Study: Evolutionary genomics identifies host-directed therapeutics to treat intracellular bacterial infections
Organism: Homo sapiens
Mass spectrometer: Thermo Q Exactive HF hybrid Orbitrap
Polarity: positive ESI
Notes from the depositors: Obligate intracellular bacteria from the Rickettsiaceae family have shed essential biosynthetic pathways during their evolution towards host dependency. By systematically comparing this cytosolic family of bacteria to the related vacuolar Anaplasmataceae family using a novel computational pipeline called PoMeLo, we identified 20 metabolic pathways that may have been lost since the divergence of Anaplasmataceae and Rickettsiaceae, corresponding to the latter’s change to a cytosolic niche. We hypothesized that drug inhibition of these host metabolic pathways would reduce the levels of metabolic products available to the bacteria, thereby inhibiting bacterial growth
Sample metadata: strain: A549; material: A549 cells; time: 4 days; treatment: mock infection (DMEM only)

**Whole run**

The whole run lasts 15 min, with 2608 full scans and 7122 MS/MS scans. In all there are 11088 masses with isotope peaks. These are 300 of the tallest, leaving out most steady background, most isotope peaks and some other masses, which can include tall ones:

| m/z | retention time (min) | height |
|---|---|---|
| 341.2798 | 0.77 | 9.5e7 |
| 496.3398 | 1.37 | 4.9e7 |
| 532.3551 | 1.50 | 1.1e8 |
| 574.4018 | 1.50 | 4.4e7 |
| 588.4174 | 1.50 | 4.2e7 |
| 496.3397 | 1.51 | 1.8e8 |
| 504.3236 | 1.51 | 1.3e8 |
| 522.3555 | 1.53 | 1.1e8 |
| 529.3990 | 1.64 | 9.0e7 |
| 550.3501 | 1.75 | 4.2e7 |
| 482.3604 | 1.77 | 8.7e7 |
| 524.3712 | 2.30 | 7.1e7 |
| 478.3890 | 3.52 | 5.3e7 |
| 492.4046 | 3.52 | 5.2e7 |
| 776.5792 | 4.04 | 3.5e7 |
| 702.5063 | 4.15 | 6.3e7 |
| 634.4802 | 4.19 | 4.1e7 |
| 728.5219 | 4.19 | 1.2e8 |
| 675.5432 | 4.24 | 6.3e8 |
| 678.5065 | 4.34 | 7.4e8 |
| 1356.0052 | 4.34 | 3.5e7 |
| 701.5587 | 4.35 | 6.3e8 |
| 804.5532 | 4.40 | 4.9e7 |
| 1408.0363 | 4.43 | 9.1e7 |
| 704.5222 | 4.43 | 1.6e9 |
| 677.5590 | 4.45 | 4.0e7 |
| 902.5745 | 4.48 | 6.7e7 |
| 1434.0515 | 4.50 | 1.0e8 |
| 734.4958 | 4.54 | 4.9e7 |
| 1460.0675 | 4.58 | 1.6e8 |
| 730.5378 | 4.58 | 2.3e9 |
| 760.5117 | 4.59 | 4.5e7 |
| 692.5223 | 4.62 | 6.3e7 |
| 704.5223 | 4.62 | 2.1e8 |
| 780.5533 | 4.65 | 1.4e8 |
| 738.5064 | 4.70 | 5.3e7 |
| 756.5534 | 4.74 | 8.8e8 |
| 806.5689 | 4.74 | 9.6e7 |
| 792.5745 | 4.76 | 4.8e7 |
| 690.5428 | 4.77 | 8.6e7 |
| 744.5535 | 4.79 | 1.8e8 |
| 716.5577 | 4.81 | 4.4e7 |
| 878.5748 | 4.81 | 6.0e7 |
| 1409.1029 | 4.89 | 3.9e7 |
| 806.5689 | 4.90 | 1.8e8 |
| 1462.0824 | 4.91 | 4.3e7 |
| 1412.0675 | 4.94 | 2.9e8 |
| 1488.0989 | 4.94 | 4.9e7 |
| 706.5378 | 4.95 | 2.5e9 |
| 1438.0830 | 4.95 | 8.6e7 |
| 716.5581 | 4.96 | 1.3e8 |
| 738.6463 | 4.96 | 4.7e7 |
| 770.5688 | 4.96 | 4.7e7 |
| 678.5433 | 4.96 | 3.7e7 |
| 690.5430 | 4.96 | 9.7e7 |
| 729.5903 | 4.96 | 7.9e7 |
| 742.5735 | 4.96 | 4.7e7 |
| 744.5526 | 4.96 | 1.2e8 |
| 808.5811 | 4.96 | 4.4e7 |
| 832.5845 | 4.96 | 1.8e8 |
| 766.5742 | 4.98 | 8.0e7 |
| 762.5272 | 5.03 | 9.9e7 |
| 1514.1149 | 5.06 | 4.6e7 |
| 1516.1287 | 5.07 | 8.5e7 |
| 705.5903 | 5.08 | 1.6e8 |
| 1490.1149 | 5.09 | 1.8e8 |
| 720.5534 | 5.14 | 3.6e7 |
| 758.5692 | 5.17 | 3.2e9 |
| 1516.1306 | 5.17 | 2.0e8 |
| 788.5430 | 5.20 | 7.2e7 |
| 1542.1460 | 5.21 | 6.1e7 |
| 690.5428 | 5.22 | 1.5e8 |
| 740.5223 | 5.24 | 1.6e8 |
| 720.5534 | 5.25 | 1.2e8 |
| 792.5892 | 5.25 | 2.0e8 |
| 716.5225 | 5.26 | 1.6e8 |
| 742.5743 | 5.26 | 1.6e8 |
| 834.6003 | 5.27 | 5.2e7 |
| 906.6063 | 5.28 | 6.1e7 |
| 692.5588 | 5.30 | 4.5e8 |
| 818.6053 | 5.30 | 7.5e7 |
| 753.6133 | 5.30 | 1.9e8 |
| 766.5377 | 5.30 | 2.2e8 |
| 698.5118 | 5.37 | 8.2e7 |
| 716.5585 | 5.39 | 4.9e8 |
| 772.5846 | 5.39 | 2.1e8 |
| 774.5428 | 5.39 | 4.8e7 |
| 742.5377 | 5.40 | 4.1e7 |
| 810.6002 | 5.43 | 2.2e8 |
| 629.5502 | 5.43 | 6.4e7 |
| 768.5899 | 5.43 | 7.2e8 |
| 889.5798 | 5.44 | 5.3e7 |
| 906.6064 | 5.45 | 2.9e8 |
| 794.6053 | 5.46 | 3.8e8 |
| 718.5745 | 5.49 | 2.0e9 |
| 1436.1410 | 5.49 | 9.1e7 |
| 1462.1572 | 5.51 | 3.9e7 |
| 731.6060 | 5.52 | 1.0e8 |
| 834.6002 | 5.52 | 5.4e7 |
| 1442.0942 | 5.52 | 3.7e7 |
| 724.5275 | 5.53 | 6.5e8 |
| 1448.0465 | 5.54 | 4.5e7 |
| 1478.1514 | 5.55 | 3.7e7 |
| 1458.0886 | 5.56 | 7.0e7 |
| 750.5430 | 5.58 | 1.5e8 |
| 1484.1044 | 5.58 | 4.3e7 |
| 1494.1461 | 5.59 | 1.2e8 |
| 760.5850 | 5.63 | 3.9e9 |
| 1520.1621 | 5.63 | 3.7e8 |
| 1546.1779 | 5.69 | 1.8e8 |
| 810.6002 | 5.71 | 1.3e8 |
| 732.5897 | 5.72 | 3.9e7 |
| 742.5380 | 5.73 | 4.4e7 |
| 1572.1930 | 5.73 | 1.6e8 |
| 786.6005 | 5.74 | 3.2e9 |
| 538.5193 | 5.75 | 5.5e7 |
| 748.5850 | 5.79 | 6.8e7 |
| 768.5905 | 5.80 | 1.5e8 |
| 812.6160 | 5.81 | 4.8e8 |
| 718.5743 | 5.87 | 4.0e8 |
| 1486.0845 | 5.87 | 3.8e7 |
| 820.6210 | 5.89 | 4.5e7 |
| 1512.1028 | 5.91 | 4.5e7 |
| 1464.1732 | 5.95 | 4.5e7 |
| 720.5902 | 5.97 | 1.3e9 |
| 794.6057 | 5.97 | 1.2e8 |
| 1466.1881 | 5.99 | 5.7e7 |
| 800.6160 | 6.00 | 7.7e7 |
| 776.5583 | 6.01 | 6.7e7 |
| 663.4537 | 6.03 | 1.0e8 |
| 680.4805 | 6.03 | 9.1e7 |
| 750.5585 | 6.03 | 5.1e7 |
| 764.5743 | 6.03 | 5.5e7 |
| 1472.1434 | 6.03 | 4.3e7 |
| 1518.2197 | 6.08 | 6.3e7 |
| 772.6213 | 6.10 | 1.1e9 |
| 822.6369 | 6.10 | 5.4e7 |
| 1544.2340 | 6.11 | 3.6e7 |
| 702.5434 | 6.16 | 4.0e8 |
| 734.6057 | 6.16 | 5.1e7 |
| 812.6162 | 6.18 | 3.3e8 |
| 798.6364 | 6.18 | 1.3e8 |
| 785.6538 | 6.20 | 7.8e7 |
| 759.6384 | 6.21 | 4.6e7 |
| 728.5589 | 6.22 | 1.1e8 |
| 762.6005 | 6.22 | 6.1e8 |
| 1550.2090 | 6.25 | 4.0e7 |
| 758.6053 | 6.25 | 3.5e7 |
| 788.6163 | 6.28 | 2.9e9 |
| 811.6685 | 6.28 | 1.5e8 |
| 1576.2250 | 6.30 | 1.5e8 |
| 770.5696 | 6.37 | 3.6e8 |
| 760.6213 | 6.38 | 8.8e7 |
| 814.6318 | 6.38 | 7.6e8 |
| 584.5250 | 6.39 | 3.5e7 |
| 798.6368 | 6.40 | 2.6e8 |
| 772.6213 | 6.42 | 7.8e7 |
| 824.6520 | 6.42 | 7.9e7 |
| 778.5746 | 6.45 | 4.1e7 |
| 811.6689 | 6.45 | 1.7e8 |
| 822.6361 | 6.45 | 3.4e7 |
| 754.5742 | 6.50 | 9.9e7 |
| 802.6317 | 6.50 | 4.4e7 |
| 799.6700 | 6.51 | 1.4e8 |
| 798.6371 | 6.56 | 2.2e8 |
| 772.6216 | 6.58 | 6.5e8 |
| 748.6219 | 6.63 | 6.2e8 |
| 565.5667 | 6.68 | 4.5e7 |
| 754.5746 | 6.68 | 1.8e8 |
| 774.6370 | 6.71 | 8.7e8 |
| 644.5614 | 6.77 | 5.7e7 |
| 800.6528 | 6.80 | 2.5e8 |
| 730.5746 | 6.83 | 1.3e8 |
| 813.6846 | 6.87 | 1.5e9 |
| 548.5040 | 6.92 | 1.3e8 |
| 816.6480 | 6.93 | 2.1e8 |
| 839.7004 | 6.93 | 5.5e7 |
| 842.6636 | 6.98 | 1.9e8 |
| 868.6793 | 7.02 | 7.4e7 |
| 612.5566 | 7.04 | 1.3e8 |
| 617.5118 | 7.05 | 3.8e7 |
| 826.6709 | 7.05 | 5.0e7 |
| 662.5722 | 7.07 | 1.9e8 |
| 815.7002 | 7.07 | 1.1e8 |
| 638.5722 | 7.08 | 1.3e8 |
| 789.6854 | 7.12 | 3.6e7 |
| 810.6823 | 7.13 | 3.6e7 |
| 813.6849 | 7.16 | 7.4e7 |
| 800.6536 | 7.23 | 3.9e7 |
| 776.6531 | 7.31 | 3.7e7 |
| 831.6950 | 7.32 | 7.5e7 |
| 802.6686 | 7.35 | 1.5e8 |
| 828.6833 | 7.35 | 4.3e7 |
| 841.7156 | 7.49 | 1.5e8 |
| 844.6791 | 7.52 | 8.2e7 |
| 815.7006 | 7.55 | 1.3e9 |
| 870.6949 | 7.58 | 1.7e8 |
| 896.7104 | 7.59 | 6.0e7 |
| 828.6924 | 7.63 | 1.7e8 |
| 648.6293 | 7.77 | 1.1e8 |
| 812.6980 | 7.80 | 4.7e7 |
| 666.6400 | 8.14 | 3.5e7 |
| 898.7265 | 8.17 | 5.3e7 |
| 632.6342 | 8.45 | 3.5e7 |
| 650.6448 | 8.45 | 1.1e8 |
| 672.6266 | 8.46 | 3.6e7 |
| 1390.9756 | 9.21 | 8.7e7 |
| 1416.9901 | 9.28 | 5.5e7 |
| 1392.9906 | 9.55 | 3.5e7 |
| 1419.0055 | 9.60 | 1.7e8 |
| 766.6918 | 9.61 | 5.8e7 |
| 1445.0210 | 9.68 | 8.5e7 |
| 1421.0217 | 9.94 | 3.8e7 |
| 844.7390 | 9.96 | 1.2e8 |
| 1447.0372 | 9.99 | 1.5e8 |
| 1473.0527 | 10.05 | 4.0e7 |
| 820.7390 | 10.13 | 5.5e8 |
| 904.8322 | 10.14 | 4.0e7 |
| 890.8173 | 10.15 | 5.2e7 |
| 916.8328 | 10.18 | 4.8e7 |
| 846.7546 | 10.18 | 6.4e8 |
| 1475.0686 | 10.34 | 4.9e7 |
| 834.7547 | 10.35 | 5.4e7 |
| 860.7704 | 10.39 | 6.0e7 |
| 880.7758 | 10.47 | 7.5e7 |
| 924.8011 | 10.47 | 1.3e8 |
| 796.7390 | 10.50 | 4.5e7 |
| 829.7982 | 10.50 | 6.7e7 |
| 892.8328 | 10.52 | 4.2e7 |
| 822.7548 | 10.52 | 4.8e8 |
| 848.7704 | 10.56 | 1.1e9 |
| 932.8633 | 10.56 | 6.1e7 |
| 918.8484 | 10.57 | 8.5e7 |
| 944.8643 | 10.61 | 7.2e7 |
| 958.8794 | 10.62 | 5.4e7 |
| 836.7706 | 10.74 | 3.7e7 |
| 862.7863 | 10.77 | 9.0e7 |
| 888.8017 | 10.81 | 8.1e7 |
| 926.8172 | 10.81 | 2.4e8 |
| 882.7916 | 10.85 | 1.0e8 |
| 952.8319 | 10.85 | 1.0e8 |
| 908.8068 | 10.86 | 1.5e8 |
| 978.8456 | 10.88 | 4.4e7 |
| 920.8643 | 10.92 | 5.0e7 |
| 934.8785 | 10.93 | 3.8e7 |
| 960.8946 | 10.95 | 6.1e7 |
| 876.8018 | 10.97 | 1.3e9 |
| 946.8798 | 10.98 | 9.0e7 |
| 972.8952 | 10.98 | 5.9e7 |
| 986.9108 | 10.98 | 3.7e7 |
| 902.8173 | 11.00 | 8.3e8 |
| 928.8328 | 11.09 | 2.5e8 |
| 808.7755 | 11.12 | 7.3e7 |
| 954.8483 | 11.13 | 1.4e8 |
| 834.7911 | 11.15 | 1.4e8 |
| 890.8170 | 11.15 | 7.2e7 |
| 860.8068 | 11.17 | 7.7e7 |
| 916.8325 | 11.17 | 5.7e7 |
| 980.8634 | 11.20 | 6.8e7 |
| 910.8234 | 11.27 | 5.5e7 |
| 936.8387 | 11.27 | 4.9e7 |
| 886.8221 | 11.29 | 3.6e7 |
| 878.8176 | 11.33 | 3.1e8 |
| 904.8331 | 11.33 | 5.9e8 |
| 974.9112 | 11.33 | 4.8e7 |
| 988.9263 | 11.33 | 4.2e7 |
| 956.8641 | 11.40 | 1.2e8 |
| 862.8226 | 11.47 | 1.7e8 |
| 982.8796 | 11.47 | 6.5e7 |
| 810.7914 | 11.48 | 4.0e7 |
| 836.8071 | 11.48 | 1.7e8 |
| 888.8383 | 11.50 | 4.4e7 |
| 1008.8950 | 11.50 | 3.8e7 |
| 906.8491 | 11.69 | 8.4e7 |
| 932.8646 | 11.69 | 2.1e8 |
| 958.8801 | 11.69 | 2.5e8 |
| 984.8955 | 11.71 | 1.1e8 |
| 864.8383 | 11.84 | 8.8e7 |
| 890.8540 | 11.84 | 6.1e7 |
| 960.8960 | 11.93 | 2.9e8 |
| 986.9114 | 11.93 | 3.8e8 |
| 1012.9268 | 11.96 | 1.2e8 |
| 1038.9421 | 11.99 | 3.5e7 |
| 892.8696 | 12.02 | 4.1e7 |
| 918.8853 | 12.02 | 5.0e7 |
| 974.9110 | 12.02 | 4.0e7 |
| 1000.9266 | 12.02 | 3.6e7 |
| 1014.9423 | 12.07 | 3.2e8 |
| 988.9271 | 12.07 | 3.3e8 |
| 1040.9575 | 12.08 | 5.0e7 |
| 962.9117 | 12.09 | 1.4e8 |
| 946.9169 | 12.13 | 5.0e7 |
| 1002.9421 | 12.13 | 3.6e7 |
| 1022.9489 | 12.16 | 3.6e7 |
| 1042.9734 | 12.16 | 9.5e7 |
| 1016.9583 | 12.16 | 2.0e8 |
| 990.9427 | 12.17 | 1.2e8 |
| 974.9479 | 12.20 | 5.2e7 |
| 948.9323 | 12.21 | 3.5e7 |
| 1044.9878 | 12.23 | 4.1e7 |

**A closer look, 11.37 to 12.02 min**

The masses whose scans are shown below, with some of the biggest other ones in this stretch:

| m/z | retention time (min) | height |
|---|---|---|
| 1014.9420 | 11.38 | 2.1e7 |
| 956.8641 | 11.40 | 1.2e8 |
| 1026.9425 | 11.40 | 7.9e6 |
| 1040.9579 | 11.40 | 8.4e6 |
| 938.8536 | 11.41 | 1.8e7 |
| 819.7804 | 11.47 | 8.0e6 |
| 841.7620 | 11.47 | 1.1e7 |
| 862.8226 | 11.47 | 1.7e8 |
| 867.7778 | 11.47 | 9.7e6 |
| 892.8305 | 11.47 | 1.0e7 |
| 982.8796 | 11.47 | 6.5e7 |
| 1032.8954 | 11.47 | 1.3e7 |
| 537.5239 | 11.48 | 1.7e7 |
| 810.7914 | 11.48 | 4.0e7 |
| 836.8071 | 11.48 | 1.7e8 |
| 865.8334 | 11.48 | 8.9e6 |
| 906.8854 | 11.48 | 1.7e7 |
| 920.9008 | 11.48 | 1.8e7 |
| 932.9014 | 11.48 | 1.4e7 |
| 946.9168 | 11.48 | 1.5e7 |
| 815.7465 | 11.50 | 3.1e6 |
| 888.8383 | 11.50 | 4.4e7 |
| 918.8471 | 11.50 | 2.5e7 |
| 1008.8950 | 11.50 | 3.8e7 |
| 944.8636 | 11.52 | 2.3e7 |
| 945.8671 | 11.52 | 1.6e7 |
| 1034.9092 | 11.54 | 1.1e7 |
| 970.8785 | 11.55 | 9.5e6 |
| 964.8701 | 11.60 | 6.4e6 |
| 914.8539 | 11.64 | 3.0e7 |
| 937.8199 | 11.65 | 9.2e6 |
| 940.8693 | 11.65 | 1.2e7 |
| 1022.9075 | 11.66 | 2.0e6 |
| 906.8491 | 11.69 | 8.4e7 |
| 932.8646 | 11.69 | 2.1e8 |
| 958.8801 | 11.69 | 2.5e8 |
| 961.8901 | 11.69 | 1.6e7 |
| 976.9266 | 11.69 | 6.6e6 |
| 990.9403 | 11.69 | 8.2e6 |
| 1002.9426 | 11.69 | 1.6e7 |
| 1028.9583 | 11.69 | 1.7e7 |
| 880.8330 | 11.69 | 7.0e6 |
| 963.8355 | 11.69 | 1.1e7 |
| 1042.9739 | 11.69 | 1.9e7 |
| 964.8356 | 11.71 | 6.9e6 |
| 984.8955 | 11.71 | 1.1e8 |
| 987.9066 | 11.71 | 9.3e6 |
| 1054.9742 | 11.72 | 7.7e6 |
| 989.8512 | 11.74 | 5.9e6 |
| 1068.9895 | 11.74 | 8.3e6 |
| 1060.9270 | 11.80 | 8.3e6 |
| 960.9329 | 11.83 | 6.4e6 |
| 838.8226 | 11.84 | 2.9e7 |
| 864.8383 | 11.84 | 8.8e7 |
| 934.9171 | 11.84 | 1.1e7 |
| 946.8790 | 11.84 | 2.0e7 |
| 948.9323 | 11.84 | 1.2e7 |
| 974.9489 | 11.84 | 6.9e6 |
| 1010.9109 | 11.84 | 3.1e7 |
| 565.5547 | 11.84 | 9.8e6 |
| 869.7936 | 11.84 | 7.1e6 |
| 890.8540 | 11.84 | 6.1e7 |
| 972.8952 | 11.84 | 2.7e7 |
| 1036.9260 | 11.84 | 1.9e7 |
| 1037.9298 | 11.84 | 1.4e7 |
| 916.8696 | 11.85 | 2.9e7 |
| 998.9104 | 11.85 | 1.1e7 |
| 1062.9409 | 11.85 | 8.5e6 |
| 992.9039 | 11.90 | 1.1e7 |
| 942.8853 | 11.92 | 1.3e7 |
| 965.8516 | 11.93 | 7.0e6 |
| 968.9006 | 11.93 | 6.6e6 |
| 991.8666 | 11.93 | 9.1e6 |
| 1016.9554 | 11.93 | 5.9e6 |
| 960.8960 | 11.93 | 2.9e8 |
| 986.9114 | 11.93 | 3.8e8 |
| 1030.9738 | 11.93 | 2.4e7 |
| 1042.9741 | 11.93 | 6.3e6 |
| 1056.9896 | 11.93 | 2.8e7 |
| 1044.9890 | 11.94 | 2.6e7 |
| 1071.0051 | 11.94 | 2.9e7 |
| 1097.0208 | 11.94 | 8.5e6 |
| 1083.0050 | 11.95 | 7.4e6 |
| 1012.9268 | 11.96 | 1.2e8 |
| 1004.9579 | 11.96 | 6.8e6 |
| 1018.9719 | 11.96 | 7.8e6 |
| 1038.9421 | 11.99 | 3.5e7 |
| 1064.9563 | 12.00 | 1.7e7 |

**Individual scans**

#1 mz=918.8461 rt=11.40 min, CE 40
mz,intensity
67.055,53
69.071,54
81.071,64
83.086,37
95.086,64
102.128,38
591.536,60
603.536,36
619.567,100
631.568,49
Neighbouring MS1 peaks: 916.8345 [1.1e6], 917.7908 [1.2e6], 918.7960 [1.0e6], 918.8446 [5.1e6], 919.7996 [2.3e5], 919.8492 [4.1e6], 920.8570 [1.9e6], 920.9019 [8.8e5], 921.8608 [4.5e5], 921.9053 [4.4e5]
The ion is C58H112NO6+. (p = 0.98).
Fragment ions: 67.055: C5H7+; 69.071: C5H9+; 81.071: C6H9+; 83.086: C6H11+; 95.086: C7H11+; 591.536: C38H71O4+; 631.568: C41H75O4+

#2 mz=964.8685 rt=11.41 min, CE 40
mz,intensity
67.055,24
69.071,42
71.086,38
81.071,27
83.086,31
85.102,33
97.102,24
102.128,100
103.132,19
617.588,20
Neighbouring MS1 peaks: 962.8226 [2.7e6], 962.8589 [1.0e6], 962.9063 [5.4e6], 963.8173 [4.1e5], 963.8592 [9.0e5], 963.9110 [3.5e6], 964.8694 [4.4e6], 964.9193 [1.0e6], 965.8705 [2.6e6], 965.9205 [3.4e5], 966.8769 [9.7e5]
Tentative composition C63H114NO5+. (p = 0.61).
Fragment ions: 67.055: C5H7+; 69.071: C5H9+; 71.086: C5H11+; 81.071: C6H9+; 83.086: C6H11+; 85.102: C6H13+; 97.102: C7H13+

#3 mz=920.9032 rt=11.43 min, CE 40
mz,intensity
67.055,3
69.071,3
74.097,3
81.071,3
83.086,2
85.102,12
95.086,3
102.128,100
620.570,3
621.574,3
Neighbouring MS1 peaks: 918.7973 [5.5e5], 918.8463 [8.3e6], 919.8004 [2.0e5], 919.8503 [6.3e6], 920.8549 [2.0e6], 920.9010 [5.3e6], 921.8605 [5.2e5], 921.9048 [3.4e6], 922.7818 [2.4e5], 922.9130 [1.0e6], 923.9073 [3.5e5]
Small ions: 102.128 C6H16N+, 85.102 C6H13+. No confident formula. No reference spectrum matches.

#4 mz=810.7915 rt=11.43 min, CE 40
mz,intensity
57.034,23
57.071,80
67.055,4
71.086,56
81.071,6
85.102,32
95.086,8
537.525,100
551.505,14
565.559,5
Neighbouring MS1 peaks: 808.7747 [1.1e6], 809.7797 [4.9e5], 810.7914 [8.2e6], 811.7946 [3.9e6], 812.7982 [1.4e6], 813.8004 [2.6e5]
The ion is C51H104NO5+. (p = 0.90).
Fragment ions: 57.034: C3H5O+; 57.071: C4H9+; 67.055: C5H7+; 71.086: C5H11+; 81.071: C6H9+; 85.102: C6H13+; 95.086: C7H11+; 565.559: C37H73O3+

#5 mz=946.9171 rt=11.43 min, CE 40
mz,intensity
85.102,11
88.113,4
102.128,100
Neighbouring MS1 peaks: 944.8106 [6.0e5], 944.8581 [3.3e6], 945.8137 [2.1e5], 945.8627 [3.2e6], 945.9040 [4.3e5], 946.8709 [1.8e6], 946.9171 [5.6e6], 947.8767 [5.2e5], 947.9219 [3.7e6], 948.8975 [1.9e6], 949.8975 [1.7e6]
Small ions: 102.128 C6H16N+, 85.102 C6H13+. No confident formula. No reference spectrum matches.

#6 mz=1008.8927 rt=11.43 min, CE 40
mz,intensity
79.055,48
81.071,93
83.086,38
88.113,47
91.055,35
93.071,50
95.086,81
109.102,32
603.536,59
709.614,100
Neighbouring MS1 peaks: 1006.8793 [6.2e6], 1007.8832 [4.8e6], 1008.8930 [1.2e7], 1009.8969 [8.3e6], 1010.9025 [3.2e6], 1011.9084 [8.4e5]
The ion is C65H118NO6+. (p = 0.99).
Fragment ions: 79.055: C6H7+; 81.071: C6H9+; 83.086: C6H11+; 91.055: C7H7+; 93.071: C7H9+; 95.086: C7H11+; 109.102: C8H13+

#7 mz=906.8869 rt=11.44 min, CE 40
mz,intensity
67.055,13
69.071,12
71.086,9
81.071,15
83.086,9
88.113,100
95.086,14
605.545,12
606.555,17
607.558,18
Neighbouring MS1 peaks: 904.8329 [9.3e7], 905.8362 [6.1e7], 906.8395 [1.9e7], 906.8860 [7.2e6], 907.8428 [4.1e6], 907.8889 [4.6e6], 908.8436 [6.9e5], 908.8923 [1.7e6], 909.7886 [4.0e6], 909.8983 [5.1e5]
Small ions: 95.086 C7H11+, 88.113 C5H14N+, 83.086 C6H11+, 81.071 C6H9+, 71.086 C5H11+, 69.071 C5H9+, 67.055 C5H7+. No confident formula. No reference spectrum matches. The spectrum may be mixed.

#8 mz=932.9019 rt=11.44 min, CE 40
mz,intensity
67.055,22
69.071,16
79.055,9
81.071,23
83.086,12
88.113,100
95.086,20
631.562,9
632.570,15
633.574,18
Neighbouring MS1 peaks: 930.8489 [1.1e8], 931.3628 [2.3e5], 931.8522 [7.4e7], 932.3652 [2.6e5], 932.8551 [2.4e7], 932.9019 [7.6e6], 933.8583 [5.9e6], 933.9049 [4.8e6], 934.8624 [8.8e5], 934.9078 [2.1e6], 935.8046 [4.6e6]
Small ions: 95.086 C7H11+, 88.113 C5H14N+, 83.086 C6H11+, 81.071 C6H9+, 79.055 C6H7+, 69.071 C5H9+, 67.055 C5H7+. No confident formula. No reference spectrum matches. The spectrum may be mixed.

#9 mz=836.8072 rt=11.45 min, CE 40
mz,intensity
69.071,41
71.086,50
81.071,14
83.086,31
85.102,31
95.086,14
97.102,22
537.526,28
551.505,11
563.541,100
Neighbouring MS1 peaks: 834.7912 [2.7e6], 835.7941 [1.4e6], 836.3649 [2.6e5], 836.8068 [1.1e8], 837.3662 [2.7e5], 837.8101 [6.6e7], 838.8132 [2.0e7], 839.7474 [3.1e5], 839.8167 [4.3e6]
The ion is C53H106NO5+. (p = 1.00). Class: Glycerolipids.
Fragment ions: 69.071: C5H9+; 71.086: C5H11+; 81.071: C6H9+; 83.086: C6H11+; 85.102: C6H13+; 95.086: C7H11+; 97.102: C7H13+; 537.526: C35H69O3+

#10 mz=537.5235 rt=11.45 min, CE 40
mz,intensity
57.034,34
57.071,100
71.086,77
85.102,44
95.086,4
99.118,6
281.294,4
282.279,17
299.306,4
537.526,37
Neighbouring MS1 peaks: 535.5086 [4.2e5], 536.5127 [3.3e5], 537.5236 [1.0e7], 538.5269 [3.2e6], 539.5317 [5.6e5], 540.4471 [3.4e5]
Comes out with scan 9, whose fragments include this mass, so it may be a piece formed before the scan. From this scan alone: Tentative composition C35H69O3+. (p = 0.60).
Fragment ions: 57.034: C3H5O+; 57.071: C4H9+; 71.086: C5H11+; 85.102: C6H13+; 99.118: C7H15+; 537.526: C35H69O3+ precursor

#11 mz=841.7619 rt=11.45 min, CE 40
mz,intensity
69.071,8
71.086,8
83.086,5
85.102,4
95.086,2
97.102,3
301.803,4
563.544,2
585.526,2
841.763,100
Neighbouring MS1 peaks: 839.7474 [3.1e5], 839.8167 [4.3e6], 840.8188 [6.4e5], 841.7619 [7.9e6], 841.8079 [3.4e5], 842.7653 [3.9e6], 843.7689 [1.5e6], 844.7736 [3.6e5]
Appears at about the same time as scan 9, and the two masses fit one molecule, C53H102O5, as [M+NH4]+ there and [M+Na]+ here. That would make the ion C53H102NaO5+.
Fragment ions: 69.071: C5H9+; 71.086: C5H11+; 83.086: C6H11+; 85.102: C6H13+; 95.086: C7H11+; 97.102: C7H13+; 563.544: C37H71O3+; 585.526: C37H70NaO3+; 841.763: C53H102NaO5+ precursor

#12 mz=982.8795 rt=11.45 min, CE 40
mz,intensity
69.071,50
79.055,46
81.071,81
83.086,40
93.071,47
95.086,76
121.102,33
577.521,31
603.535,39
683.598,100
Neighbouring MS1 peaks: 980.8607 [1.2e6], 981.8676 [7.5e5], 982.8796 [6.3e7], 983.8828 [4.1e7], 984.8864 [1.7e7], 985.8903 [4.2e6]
Level 3: TG 60:5 | C63H112O6 | [M+NH4]+.
Fragment ions: 69.071: C5H9+; 79.055: C6H7+; 81.071: C6H9+; 83.086: C6H11+; 93.071: C7H9+; 95.086: C7H11+; 121.102: C9H13+; 577.521: C37H69O4+

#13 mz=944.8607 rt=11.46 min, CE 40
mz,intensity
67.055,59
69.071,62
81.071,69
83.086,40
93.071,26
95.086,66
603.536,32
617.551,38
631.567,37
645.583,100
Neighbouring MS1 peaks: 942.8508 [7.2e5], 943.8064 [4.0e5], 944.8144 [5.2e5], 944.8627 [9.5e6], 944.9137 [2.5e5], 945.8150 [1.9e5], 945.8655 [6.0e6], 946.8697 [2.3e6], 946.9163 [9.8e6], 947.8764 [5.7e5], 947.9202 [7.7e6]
Tentative composition C60H114NO6+. (p = 0.80).
Fragment ions: 67.055: C5H7+; 69.071: C5H9+; 81.071: C6H9+; 83.086: C6H11+; 93.071: C7H9+; 95.086: C7H11+

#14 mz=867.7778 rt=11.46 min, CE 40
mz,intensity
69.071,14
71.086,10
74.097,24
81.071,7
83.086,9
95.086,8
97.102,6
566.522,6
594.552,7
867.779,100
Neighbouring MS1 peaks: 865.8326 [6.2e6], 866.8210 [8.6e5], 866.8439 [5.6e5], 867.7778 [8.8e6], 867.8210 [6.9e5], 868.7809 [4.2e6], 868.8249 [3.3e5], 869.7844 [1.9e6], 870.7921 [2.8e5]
Tentative composition C55H104NaO5+. (p = 0.82).
Fragment ions: 69.071: C5H9+; 71.086: C5H11+; 81.071: C6H9+; 83.086: C6H11+; 95.086: C7H11+; 97.102: C7H13+; 867.779: C55H104NaO5+ precursor

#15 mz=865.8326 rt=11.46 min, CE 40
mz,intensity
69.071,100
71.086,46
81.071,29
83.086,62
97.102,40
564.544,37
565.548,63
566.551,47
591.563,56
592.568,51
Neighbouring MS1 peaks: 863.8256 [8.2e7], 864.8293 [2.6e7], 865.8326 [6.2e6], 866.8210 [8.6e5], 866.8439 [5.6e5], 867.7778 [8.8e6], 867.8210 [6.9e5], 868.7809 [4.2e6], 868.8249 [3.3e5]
Small ions: 97.102 C7H13+, 83.086 C6H11+, 81.071 C6H9+, 71.086 C5H11+, 69.071 C5H9+. No confident formula. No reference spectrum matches.

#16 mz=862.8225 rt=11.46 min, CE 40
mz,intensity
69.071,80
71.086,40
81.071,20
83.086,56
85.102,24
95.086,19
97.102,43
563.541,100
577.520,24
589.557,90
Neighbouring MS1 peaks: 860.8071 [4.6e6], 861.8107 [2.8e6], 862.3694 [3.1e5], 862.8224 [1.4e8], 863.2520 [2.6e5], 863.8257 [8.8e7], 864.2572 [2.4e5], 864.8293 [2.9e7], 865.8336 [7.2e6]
The ion is C55H108NO5+. (p = 1.00).
Fragment ions: 69.071: C5H9+; 71.086: C5H11+; 81.071: C6H9+; 83.086: C6H11+; 85.102: C6H13+; 95.086: C7H11+; 97.102: C7H13+

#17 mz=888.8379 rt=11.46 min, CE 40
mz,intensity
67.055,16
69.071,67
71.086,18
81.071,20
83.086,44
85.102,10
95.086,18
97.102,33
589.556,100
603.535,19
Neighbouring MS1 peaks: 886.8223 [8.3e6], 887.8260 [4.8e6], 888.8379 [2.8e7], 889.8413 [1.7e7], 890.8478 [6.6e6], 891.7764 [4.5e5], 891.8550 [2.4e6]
The ion is C57H110NO5+. (p = 0.99).
Fragment ions: 67.055: C5H7+; 69.071: C5H9+; 71.086: C5H11+; 81.071: C6H9+; 83.086: C6H11+; 85.102: C6H13+; 95.086: C7H11+; 97.102: C7H13+

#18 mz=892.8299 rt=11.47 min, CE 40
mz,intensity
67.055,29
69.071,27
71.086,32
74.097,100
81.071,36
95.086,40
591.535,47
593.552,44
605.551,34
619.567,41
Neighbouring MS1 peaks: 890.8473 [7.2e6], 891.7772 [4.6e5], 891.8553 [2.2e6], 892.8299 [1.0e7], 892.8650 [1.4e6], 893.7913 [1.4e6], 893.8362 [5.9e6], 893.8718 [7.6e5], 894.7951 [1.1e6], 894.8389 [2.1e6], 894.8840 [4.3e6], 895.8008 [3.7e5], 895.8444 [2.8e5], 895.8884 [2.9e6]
The ion is C56H110NO6+. (p = 0.99).
Fragment ions: 67.055: C5H7+; 69.071: C5H9+; 71.086: C5H11+; 81.071: C6H9+; 95.086: C7H11+

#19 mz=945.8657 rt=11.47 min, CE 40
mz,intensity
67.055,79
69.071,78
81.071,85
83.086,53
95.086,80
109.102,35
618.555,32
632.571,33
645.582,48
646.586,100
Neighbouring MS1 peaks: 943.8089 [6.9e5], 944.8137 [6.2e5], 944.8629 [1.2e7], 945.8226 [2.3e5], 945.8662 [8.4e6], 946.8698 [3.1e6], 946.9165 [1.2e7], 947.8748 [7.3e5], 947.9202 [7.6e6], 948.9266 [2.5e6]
The ion is C60H114NO6+. What was isolated is the M+1 isotope of that ion. (p = 0.97)

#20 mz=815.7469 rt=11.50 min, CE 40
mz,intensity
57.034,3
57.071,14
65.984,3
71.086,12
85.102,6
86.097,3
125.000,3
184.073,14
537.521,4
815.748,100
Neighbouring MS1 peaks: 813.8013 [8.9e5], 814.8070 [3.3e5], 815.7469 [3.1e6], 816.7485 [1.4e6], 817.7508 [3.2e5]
Small ions: 86.097 C5H12N+, 85.102 C6H13+, 71.086 C5H11+, 57.071 C4H9+. No confident formula. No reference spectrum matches.

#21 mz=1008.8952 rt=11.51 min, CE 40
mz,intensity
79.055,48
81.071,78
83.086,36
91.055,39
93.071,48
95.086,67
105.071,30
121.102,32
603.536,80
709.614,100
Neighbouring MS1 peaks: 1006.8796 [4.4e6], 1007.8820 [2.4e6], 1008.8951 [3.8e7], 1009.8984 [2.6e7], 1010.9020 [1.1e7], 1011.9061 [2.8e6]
triacylglycerol; TG 62:6; C65H114O6; [M+NH4]+.
Fragment ions: 79.055: C6H7+; 81.071: C6H9+; 83.086: C6H11+; 91.055: C7H7+; 93.071: C7H9+; 95.086: C7H11+; 105.071: C8H9+; 121.102: C9H13+

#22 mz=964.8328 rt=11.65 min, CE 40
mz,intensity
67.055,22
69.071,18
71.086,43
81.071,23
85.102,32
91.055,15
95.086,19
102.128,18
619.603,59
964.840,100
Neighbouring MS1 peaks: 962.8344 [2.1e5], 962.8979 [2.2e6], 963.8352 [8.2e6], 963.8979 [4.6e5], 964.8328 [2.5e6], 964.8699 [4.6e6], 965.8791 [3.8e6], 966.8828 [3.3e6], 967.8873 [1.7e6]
Tentative composition C62H110NO6+. (p = 0.77) The spectrum may be mixed.
Fragment ions: 67.055: C5H7+; 69.071: C5H9+; 71.086: C5H11+; 81.071: C6H9+; 85.102: C6H13+; 91.055: C7H7+; 95.086: C7H11+; 964.840: C62H110NO6+ precursor

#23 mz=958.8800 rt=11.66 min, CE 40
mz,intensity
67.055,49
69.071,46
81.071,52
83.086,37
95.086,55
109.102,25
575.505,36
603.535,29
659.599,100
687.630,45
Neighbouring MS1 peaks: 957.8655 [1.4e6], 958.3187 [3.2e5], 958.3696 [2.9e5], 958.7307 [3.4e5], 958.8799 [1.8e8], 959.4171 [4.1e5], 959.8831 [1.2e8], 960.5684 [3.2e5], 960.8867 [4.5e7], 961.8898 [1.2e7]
triacylglycerol; TG 58:3; C61H112O6; [M+NH4]+.
Fragment ions: 67.055: C5H7+; 69.071: C5H9+; 81.071: C6H9+; 83.086: C6H11+; 95.086: C7H11+; 109.102: C8H13+

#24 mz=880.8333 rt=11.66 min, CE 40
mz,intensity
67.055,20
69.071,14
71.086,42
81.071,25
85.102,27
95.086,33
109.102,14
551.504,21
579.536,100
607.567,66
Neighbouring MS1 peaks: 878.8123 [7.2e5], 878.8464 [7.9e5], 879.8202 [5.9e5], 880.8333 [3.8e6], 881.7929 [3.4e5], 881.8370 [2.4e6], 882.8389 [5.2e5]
[M+NH4]+ of TG 52:0, C55H106O6 (rule-based lipid annotation).
Fragment ions: 67.055: C5H7+; 69.071: C5H9+; 71.086: C5H11+; 81.071: C6H9+; 85.102: C6H13+; 95.086: C7H11+; 109.102: C8H13+

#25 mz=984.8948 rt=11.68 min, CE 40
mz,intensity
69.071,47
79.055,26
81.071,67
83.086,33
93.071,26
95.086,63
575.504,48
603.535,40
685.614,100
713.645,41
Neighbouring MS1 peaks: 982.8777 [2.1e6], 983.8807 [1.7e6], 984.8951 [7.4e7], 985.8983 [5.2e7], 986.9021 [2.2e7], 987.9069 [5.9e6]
Lipid: TG 60:4 (C63H114O6, [M+NH4]+).
Fragment ions: 69.071: C5H9+; 79.055: C6H7+; 81.071: C6H9+; 83.086: C6H11+; 93.071: C7H9+; 95.086: C7H11+

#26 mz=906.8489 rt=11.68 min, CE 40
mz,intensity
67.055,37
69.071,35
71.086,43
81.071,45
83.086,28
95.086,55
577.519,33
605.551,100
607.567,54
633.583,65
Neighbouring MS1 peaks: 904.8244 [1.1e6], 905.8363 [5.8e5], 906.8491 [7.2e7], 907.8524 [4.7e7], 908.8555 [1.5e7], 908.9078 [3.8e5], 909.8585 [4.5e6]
[M+NH4]+ of TG 54:1, C57H108O6 (rule-based lipid annotation).
Fragment ions: 67.055: C5H7+; 69.071: C5H9+; 71.086: C5H11+; 81.071: C6H9+; 83.086: C6H11+; 95.086: C7H11+

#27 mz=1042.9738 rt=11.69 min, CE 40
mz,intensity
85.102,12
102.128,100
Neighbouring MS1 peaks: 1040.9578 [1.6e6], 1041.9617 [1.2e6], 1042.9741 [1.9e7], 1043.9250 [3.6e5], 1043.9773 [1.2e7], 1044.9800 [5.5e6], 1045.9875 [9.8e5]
The ion is C67H128NO6+. (p = 0.90).
Fragment ions: 85.102: C6H13+

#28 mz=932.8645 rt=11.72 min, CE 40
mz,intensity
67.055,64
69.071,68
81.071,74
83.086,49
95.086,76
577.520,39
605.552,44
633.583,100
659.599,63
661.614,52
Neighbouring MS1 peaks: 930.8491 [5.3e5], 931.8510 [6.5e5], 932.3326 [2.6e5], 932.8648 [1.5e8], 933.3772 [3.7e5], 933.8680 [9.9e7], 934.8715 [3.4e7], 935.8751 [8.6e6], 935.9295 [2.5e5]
triacylglycerol; TG 56:2; C59H110O6; [M+NH4]+.
Fragment ions: 67.055: C5H7+; 69.071: C5H9+; 81.071: C6H9+; 83.086: C6H11+; 95.086: C7H11+; 605.552: C39H73O4+; 633.583: C41H77O4+

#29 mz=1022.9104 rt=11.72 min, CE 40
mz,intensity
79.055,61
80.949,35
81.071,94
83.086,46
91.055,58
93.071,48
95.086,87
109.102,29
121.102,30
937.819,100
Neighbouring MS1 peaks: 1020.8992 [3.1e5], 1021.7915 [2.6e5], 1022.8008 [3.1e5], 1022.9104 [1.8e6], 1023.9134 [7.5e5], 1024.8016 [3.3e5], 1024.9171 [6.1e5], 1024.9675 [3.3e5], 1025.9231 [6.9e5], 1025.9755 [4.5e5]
Small ions: 121.102 C9H13+, 109.102 C8H13+, 95.086 C7H11+, 93.071 C7H9+, 91.055 C7H7+, 83.086 C6H11+, 81.071 C6H9+, 79.055 C6H7+. No confident formula. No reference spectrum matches.

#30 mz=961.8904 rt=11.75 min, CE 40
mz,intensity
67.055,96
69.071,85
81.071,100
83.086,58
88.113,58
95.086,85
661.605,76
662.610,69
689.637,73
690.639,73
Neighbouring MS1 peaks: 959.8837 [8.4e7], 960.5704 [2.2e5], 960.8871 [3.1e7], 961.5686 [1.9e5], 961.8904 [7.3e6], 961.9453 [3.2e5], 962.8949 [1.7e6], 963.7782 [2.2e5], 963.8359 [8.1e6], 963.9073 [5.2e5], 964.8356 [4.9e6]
The ion is C60H117N2O6+. Another ion of the same compound would help confirm this. (p = 0.97).
Fragment ions: 67.055: C5H7+; 69.071: C5H9+; 81.071: C6H9+; 83.086: C6H11+; 88.113: C5H14N+; 95.086: C7H11+; 661.605: C42H79NO4+•; 662.610: C42H80NO4+; 689.637: C44H83NO4+•

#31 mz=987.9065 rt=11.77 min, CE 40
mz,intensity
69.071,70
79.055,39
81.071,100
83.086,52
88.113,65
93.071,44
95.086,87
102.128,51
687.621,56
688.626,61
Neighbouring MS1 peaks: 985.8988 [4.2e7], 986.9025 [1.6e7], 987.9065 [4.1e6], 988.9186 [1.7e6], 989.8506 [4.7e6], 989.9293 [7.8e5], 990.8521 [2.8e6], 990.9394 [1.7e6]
The ion is C62H119N2O6+. Another ion of the same compound would help confirm this. (p = 0.93).
Fragment ions: 69.071: C5H9+; 79.055: C6H7+; 81.071: C6H9+; 83.086: C6H11+; 88.113: C5H14N+; 93.071: C7H9+; 95.086: C7H11+; 102.128: C6H16N+; 687.621: C44H81NO4+•; 688.626: C44H82NO4+

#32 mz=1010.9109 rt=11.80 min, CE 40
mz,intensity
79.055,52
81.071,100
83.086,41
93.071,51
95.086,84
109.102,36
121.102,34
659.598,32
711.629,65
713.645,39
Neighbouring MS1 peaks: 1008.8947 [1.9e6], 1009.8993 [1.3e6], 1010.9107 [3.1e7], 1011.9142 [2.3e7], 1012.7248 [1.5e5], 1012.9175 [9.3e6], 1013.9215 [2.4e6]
triacylglycerol; TG 62:5; C65H116O6; [M+NH4]+. Only the total of carbons and double bonds is known.
Fragment ions: 79.055: C6H7+; 81.071: C6H9+; 83.086: C6H11+; 93.071: C7H9+; 95.086: C7H11+; 109.102: C8H13+; 121.102: C9H13+

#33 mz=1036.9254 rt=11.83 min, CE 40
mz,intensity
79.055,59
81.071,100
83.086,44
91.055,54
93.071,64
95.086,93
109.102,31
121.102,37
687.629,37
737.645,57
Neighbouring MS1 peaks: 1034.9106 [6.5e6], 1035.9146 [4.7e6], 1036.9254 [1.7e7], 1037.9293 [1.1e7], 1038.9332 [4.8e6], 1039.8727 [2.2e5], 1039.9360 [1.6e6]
The ion is C67H122NO6+. (p = 0.92).
Fragment ions: 79.055: C6H7+; 81.071: C6H9+; 83.086: C6H11+; 91.055: C7H7+; 93.071: C7H9+; 95.086: C7H11+; 109.102: C8H13+; 121.102: C9H13+

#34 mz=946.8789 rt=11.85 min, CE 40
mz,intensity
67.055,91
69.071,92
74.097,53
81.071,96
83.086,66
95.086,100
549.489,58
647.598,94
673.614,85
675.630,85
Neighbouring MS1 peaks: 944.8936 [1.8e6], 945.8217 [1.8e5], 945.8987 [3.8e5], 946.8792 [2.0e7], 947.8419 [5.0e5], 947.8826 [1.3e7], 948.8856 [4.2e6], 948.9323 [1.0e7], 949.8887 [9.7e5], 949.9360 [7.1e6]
The ion is C60H116NO6+. (p = 0.98).
Fragment ions: 67.055: C5H7+; 69.071: C5H9+; 81.071: C6H9+; 83.086: C6H11+; 95.086: C7H11+

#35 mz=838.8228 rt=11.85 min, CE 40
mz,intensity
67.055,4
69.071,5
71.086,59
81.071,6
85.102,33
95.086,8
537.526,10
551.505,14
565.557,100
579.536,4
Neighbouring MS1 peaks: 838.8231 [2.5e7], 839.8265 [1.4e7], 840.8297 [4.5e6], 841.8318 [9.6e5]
Tentative composition C53H108NO5+.
Fragment ions: 69.071: C5H9+; 71.086: C5H11+; 81.071: C6H9+; 85.102: C6H13+; 95.086: C7H11+; 537.526: C35H69O3+; 565.557: C37H73O3+

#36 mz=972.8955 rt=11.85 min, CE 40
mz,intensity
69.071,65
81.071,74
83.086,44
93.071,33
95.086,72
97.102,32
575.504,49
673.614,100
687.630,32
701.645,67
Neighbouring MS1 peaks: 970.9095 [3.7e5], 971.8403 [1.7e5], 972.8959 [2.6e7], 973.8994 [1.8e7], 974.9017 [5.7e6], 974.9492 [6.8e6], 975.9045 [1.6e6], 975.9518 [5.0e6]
The ion is C62H118NO6+. (p = 0.98).
Fragment ions: 69.071: C5H9+; 81.071: C6H9+; 83.086: C6H11+; 93.071: C7H9+; 95.086: C7H11+; 97.102: C7H13+

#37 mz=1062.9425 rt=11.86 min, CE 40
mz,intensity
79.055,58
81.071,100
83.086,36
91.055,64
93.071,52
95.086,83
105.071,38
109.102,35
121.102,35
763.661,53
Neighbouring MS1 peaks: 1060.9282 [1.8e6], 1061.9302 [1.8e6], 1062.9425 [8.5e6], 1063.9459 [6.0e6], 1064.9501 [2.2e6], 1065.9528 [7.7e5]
The ion is C69H124NO6+. (p = 0.98).
Fragment ions: 79.055: C6H7+; 81.071: C6H9+; 83.086: C6H11+; 91.055: C7H7+; 93.071: C7H9+; 95.086: C7H11+; 105.071: C8H9+; 109.102: C8H13+; 121.102: C9H13+

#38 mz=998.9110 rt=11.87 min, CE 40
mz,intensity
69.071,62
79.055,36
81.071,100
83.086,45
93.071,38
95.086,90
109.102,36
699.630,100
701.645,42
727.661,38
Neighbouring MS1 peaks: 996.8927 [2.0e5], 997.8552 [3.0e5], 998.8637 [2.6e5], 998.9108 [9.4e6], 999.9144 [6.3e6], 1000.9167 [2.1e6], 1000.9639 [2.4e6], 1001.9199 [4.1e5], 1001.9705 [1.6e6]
triacylglycerol; TG 61:4; C64H116O6; [M+NH4]+.
Fragment ions: 69.071: C5H9+; 79.055: C6H7+; 81.071: C6H9+; 83.086: C6H11+; 93.071: C7H9+; 95.086: C7H11+; 109.102: C8H13+

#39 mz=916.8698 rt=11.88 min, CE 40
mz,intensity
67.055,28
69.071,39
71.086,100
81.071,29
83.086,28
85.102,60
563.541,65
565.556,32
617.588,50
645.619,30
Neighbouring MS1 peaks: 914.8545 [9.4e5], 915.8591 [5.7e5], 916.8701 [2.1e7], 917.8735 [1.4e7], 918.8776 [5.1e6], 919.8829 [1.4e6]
Likely formula C59H110O5 ([M+NH4]+, ion C59H114NO5+). (p = 0.91).
Fragment ions: 67.055: C5H7+; 69.071: C5H9+; 71.086: C5H11+; 81.071: C6H9+; 83.086: C6H11+; 85.102: C6H13+; 563.541: C37H71O3+; 617.588: C41H77O3+

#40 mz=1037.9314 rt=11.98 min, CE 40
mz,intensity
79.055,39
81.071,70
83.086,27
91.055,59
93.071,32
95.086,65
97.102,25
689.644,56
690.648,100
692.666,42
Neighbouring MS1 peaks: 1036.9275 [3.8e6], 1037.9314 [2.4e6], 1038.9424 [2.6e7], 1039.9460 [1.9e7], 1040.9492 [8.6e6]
The ion is C67H122NO6+. What was isolated is the M+1 isotope of that ion. (p = 0.96)

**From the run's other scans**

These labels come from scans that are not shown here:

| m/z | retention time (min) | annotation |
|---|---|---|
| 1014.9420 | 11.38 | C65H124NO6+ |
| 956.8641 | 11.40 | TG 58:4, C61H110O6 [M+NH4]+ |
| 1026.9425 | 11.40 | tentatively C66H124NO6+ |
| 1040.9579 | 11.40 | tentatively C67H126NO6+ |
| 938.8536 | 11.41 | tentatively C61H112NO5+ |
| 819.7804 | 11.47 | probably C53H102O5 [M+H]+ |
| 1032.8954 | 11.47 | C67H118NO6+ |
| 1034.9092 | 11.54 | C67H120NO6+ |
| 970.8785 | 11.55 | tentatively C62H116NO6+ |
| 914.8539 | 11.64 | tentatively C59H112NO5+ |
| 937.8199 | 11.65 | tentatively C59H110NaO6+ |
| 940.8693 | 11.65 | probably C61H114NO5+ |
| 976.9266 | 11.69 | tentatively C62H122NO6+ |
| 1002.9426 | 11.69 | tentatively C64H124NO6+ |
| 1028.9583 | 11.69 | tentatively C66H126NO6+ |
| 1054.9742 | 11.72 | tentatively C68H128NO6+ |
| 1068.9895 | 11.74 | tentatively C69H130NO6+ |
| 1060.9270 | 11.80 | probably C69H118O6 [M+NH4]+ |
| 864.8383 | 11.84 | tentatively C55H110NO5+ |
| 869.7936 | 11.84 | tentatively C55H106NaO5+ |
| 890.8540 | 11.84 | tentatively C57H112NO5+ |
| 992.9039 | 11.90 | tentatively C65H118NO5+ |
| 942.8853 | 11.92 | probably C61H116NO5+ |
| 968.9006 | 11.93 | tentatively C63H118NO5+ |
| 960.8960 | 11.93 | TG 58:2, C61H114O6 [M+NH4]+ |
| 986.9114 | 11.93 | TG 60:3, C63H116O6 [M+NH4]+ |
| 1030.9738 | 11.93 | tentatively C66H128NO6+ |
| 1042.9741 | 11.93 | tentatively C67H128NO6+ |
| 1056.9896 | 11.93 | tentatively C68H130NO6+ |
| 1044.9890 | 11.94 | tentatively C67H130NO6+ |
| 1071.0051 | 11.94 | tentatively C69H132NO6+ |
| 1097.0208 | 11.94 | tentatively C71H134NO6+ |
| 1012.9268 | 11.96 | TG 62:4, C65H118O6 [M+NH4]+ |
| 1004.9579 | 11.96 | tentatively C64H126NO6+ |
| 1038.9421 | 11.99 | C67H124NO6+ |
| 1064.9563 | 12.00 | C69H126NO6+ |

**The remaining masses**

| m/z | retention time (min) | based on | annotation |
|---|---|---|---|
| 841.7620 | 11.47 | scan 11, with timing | probably [M+Na]+ of the molecule that gives 819.7804 (C53H102O5) |
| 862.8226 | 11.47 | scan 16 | C55H108NO5+ |
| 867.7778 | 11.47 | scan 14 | tentatively C55H104NaO5+ |
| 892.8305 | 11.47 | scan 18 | C56H110NO6+ |
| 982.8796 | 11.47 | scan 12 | TG 60:5, C63H112O6 [M+NH4]+ |
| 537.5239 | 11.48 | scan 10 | tentatively C35H69O3+ |
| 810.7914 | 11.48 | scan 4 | C51H104NO5+ |
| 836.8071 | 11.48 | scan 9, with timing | probably [M+NH4]+ of the molecule that gives 819.7804 (C53H102O5) |
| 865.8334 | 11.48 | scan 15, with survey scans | probably an isotope peak of 862.8226 |
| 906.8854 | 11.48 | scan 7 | no label |
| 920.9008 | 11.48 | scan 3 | no label |
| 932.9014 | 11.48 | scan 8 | no label |
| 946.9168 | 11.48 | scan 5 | no label |
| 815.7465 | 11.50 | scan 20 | no label |
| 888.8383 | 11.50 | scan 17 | C57H110NO5+ |
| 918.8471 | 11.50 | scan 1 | C58H112NO6+ |
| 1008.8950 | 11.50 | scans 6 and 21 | TG 62:6, C65H114O6 [M+NH4]+ |
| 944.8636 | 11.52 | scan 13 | tentatively C60H114NO6+ |
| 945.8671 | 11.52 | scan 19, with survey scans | probably an isotope peak of 944.8636 |
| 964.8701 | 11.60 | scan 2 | tentatively C63H114NO5+ |
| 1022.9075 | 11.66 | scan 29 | no label |
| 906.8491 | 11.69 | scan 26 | TG 54:1, C57H108O6 [M+NH4]+ |
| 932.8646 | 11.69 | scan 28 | TG 56:2, C59H110O6 [M+NH4]+ |
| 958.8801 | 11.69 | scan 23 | TG 58:3, C61H112O6 [M+NH4]+ |
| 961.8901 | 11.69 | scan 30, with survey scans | probably an isotope peak of 958.8801, and not the ion that its scan alone suggests |
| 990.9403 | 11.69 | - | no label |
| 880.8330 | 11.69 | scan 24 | TG 52:0, C55H106O6 [M+NH4]+ |
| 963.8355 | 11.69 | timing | probably [M+Na]+ of the molecule that gives 958.8801 (TG 58:3) |
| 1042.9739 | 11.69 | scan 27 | C67H128NO6+ |
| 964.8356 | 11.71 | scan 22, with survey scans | probably an isotope peak of 963.8355, and not the ion that its scan alone suggests |
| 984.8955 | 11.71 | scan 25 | TG 60:4, C63H114O6 [M+NH4]+ |
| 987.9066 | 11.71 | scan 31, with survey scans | probably an isotope peak of 984.8955, and not the ion that its scan alone suggests |
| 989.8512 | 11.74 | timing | probably [M+Na]+ of the molecule that gives 984.8955 (TG 60:4) |
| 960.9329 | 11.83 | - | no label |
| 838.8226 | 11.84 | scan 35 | tentatively C53H108NO5+ |
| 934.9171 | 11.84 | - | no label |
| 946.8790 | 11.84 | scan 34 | C60H116NO6+ |
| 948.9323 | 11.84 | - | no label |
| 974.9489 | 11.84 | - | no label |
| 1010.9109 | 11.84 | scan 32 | TG 62:5, C65H116O6 [M+NH4]+ |
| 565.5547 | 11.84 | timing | probably an in-source fragment of the molecule that gives 838.8226 (tentatively C53H108NO5+) |
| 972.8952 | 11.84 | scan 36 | C62H118NO6+ |
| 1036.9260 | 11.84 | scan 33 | C67H122NO6+ |
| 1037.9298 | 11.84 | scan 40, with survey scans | probably an isotope peak of 1036.9260 |
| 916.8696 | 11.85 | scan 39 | probably C59H110O5 [M+NH4]+ |
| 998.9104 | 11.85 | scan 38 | TG 61:4, C64H116O6 [M+NH4]+ |
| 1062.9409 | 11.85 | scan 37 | C69H124NO6+ |
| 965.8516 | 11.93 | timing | probably [M+Na]+ of the molecule that gives 960.8960 (TG 58:2) |
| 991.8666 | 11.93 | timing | probably [M+Na]+ of the molecule that gives 986.9114 (TG 60:3) |
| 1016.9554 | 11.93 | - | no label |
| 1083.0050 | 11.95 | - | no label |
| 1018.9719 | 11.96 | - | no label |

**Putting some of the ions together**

- At 11.47 min, 3 masses probably come from one molecule, C53H102O5: 819.7804 [M+H]+, 841.7620 [M+Na]+ and 836.8071 [M+NH4]+.
- At 11.69 min, 2 masses probably come from one molecule, TG 58:3 (C61H112O6): 958.8801 [M+NH4]+ and 963.8355 [M+Na]+.
- At 11.71 min, 2 masses probably come from one molecule, TG 60:4 (C63H114O6): 984.8955 [M+NH4]+ and 989.8512 [M+Na]+.
- At 11.93 min, 2 masses probably come from one molecule, TG 60:3 (C63H116O6): 986.9114 [M+NH4]+ and 991.8666 [M+Na]+.
- At 11.93 min, 2 masses probably come from one molecule, TG 58:2 (C61H114O6): 960.8960 [M+NH4]+ and 965.8516 [M+Na]+.